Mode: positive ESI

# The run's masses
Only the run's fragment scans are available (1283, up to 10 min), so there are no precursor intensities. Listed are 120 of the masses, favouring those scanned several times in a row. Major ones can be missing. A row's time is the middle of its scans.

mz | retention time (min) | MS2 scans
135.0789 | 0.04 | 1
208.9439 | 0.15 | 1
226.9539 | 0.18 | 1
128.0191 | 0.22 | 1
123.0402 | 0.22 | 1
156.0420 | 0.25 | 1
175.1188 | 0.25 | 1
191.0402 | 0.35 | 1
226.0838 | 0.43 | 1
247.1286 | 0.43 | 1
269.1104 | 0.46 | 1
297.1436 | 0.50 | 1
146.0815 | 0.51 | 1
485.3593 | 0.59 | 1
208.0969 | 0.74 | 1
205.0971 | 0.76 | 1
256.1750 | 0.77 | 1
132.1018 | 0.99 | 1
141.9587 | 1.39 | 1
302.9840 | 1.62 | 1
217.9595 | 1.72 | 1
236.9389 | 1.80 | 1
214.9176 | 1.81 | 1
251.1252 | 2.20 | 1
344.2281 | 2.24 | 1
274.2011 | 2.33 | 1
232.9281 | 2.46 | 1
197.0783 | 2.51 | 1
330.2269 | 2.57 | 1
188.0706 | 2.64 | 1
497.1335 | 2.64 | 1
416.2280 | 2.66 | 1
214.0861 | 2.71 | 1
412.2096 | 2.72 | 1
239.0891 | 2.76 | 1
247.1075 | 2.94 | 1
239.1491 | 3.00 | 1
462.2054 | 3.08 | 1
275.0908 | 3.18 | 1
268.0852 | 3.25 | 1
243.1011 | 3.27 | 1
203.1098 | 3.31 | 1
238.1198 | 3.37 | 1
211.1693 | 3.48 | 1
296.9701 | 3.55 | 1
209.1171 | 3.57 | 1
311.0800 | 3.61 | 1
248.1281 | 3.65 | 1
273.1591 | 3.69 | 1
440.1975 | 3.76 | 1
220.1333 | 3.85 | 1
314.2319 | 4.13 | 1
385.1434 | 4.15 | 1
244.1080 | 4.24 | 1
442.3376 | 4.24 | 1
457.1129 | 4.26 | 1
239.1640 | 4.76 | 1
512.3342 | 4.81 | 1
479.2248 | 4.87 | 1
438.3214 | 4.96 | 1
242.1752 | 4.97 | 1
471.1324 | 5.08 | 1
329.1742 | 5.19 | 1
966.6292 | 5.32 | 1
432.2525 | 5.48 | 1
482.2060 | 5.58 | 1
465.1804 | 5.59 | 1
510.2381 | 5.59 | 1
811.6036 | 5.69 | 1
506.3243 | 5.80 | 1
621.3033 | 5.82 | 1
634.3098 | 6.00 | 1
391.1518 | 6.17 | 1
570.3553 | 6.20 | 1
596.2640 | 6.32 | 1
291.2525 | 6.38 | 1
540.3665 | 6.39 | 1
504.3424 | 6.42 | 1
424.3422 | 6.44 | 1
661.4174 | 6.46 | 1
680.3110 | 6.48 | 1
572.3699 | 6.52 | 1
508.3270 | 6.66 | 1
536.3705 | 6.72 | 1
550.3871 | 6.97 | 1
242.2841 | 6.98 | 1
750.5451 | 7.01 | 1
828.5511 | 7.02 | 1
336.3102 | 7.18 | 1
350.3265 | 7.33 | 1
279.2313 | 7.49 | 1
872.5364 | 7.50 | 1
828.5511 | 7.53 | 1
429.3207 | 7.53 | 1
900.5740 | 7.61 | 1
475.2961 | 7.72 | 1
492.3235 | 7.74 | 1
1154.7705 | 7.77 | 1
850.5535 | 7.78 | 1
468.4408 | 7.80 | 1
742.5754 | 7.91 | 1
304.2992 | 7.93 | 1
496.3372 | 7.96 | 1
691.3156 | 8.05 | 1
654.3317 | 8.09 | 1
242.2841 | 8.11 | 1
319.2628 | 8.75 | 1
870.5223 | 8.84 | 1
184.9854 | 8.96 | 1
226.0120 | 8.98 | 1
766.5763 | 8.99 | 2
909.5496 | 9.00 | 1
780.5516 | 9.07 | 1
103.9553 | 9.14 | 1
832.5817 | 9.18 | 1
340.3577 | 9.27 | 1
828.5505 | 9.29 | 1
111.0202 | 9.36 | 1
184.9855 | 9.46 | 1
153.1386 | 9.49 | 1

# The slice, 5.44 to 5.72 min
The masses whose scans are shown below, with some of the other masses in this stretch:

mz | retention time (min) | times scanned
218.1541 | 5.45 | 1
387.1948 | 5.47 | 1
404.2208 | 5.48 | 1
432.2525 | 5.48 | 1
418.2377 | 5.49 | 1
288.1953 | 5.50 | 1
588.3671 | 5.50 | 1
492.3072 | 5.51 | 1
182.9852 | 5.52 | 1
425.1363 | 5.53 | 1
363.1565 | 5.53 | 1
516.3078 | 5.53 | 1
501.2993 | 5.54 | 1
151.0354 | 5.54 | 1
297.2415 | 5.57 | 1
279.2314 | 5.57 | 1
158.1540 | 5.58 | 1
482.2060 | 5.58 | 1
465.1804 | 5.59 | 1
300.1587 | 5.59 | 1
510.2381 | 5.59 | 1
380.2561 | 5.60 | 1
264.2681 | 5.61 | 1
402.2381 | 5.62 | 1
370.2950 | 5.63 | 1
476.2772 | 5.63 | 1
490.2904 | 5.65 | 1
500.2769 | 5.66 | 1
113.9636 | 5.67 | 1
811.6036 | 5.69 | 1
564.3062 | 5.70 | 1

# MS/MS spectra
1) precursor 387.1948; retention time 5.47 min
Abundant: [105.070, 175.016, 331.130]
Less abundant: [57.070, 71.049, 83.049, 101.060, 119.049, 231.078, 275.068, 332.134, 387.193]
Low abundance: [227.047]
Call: Fragments with one fitting formula: 105.070 C8H9+, 101.060 C5H9O2+, 83.049 C5H7O+, 71.049 C4H7O+, 57.070 C4H9+.

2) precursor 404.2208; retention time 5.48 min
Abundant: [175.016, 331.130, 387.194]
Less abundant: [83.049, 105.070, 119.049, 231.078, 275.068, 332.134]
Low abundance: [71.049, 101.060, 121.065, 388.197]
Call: Reads as metal adduct ion. (p = 0.57)

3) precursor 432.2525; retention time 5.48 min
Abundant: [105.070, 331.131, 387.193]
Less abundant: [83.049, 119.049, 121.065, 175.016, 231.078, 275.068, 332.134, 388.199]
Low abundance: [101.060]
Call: Fragments with one fitting formula: 121.065 C8H9O+, 105.070 C8H9+, 83.049 C5H7O+.

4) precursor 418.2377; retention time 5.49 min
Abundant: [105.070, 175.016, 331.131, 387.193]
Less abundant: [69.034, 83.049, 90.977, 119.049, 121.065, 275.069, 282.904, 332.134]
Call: Fragments with one fitting formula: 121.065 C8H9O+, 105.070 C8H9+, 83.049 C5H7O+, 69.034 C4H5O+.

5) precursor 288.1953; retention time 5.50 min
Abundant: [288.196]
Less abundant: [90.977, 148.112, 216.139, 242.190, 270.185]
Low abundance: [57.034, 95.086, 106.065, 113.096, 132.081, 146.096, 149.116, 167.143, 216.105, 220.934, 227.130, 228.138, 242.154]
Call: Precursor loses H2O to 270.185, CH2O2 to 242.190, C2H6O to 242.154. Fragments with one fitting formula: 148.112 C10H14N+, 146.096 C10H12N+, 113.096 C7H13O+, 106.065 C7H8N+, 95.086 C7H11+, 57.034 C3H5O+.

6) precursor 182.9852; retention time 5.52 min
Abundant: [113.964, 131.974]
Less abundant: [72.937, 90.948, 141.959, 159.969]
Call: Reads as inorganic or metal-containing ion. (p = 0.80)

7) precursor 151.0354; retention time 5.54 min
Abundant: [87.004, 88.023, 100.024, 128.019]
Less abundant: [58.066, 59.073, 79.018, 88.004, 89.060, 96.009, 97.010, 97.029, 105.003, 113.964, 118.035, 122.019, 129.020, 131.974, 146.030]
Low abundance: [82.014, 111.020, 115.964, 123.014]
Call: Probably not a sample metabolite as such: magnesium adduct ion, MgC5H7N2O2+. (p = 0.64)

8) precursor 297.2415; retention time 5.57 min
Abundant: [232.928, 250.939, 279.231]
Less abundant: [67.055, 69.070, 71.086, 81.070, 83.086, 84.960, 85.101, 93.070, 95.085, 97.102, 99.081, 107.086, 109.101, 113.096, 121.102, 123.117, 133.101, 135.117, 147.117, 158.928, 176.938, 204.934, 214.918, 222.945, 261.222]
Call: Ion formula C18H33O3+; adduct and structure open. Some main peaks are unassigned, so the spectrum may be mixed.

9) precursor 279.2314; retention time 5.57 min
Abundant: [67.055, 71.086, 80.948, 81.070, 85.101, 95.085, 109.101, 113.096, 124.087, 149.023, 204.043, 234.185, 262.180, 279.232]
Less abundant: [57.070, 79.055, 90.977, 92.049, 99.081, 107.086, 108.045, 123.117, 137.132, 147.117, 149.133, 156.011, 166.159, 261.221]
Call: Ion formula probably C18H31O2+. (p = 0.86).
Peak assignments: 57.070: C4H9+; 67.055: C5H7+; 71.086: C5H11+; 79.055: C6H7+; 81.070: C6H9+ loss of C12H22O2; 85.101: C6H13+ loss of C12H18O2; 95.085: C7H11+ loss of C11H20O2; 99.081: C6H11O+ loss of C12H20O; 107.086: C8H11+ loss of C10H20O2; 109.101: C8H13+ loss of C10H18O2; 113.096: C7H13O+ loss of C11H18O; 123.117: C9H15+ loss of C9H16O2; 137.132: C10H17+ loss of C8H14O2; 147.117: C11H15+ loss of C7H16O2; 149.133: C11H17+ loss of C7H14O2; 261.221: C18H29O+ loss of H2O; 279.232: C18H31O2+ precursor

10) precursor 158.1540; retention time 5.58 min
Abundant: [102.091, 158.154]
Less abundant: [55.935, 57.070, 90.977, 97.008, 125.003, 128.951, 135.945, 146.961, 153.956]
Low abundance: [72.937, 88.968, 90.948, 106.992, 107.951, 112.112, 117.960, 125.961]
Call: Likely formula C9H19NO ([M+H]+, ion C9H20NO+).

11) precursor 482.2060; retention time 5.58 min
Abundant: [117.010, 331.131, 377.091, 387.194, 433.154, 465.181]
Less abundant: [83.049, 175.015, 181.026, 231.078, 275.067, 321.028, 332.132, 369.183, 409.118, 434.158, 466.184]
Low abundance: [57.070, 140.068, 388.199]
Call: Ion formula probably C20H38NO8P2+. (p = 0.72).
Peak assignments: 57.070: C4H9+; 83.049: C5H7O+; 175.015: C6H8O4P+; 181.026: C5H10O5P+; 231.078: C10H16O4P+; 369.183: C19H30O5P+; 409.118: C16H27O8P2+ loss of C4H11N; 433.154: C19H31O7P2+; 465.181: C20H35O8P2+ loss of NH3

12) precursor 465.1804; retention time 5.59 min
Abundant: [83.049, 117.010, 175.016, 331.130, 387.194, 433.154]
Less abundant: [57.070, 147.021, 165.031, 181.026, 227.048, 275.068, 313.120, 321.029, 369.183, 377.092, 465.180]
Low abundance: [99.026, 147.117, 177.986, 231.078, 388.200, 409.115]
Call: Ion formula probably C20H35O8P2+. This ion alone may not settle the call. (p = 0.70).
Peak assignments: 57.070: C4H9+; 83.049: C5H7O+; 147.021: C5H8O3P+; 147.117: C11H15+; 165.031: C5H10O4P+; 175.016: C6H8O4P+; 181.026: C5H10O5P+; 227.048: C10H12O4P+; 231.078: C10H16O4P+; 313.120: C15H22O5P+ loss of C5H13O3P; 321.029: C11H15O7P2+ loss of C9H20O; 369.183: C19H30O5P+ loss of CH5O3P; 377.092: C15H23O7P2+ loss of C5H12O; 433.154: C19H31O7P2+ loss of CH4O; 465.180: C20H35O8P2+ precursor

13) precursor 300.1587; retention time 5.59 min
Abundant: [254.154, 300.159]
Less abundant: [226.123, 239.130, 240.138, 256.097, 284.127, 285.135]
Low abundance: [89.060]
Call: Ion formula probably C18H22NO3+. A better scan would help confirm this. (p = 0.73).
Peak assignments: 226.123: C15H16NO+ loss of C3H6O2; 239.130: C16H17NO+•; 240.138: C16H18NO+ loss of C2H4O2; 254.154: C17H20NO+ loss of CH2O2; 256.097: C15H14NO3+ loss of C3H8; 284.127: C17H18NO3+ loss of CH4; 285.135: C17H19NO3+•; 300.159: C18H22NO3+ precursor

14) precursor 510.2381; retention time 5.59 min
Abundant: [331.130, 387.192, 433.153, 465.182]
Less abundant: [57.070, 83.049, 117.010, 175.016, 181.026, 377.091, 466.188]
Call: Precursor loses C2H7N to 465.182. Fragments with one fitting formula: 83.049 C5H7O+, 57.070 C4H9+.

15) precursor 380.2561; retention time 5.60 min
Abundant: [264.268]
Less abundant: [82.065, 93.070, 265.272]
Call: Lipid SPBP 18:1;O2 (C18H38NO5P, [M+H]+), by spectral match. Only the carbons, unsaturation and extra oxygens of the chain are known.
Peak assignments: 82.065: C5H8N+; 93.070: C7H9+

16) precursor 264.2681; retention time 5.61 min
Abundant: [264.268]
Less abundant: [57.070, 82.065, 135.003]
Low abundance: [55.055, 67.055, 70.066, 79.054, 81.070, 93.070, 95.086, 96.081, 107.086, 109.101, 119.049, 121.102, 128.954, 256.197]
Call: Ion formula probably C18H34N+. (p = 0.76).
Peak assignments: 55.055: C4H7+; 57.070: C4H9+; 67.055: C5H7+ loss of C13H27N; 70.066: C4H8N+ loss of C14H26; 79.054: C6H7+ loss of C12H27N; 81.070: C6H9+ loss of C12H25N; 82.065: C5H8N+ loss of C13H26; 93.070: C7H9+ loss of C11H25N; 95.086: C7H11+ loss of C11H23N; 96.081: C6H10N+ loss of C12H24; 107.086: C8H11+ loss of C10H23N; 109.101: C8H13+ loss of C10H21N; 121.102: C9H13+ loss of C9H21N; 264.268: C18H34N+ precursor

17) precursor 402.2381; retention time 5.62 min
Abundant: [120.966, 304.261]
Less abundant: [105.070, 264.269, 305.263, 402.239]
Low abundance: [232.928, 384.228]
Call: Comes out with scan 15, and the two masses fit one molecule, C18H38NO5P, as [M+H]+ there and [M+Na]+ here. That would make the ion C18H38NNaO5P+.

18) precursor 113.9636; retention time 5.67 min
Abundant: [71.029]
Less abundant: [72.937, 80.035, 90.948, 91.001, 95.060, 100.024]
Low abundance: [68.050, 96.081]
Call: Probably not a sample metabolite as such: iron adduct ion, FeC2H4NO+. A better scan would help confirm this. (p = 0.95)

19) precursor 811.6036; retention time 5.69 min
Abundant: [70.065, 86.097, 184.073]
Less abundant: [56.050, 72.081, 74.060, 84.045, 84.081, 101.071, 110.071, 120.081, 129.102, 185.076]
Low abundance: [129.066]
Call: Tentatively the lipid PC 38:4 (C46H84NO8P, [M+H]+). What was isolated is the M+1 isotope of that ion. (p = 0.67)

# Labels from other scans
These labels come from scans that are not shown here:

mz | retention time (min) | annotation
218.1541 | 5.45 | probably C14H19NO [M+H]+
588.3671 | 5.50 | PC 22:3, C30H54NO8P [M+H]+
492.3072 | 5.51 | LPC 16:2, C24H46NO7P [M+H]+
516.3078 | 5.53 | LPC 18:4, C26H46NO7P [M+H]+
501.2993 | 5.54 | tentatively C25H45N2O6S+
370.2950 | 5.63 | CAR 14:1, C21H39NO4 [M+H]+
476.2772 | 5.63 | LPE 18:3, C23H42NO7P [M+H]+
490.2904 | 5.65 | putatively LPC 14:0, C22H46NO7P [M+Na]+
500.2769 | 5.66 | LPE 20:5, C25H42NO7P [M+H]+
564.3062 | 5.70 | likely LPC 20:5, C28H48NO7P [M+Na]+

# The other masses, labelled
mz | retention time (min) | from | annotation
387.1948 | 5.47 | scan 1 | unlabelled
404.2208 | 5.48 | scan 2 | probably a metal adduct ion
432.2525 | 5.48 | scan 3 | unlabelled
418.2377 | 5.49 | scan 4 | unlabelled
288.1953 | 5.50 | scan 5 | unlabelled
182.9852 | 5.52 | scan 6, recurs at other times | probably an inorganic or metal-containing ion (perhaps background, or a peak's tail)
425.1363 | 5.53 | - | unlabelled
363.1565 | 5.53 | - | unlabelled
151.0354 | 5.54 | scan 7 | probably a magnesium adduct ion
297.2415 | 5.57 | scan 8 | probably C18H33O3+ (the spectrum may be mixed)
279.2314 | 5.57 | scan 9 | tentatively C18H31O2+
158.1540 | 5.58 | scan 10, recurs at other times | probably C9H19NO [M+H]+ (perhaps background, or a peak's tail)
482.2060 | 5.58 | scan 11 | tentatively C20H38NO8P2+
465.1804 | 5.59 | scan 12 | tentatively C20H35O8P2+
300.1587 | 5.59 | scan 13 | tentatively C18H22NO3+
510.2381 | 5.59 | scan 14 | unlabelled
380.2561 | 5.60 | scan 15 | putatively SPBP 18:1;O2, C18H38NO5P [M+H]+
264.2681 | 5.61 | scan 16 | tentatively C18H34N+
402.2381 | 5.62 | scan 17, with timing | probably [M+Na]+ of the molecule that gives 380.2561 (putatively SPBP 18:1;O2)
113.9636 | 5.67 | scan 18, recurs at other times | probably an iron adduct ion (perhaps background, or a peak's tail)
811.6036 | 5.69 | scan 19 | perhaps an isotope peak of C46H85NO8P+

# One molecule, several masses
- At 5.60 min, 2 masses probably come from one molecule, putatively SPBP 18:1;O2 (C18H38NO5P): 380.2561 [M+H]+ and 402.2381 [M+Na]+.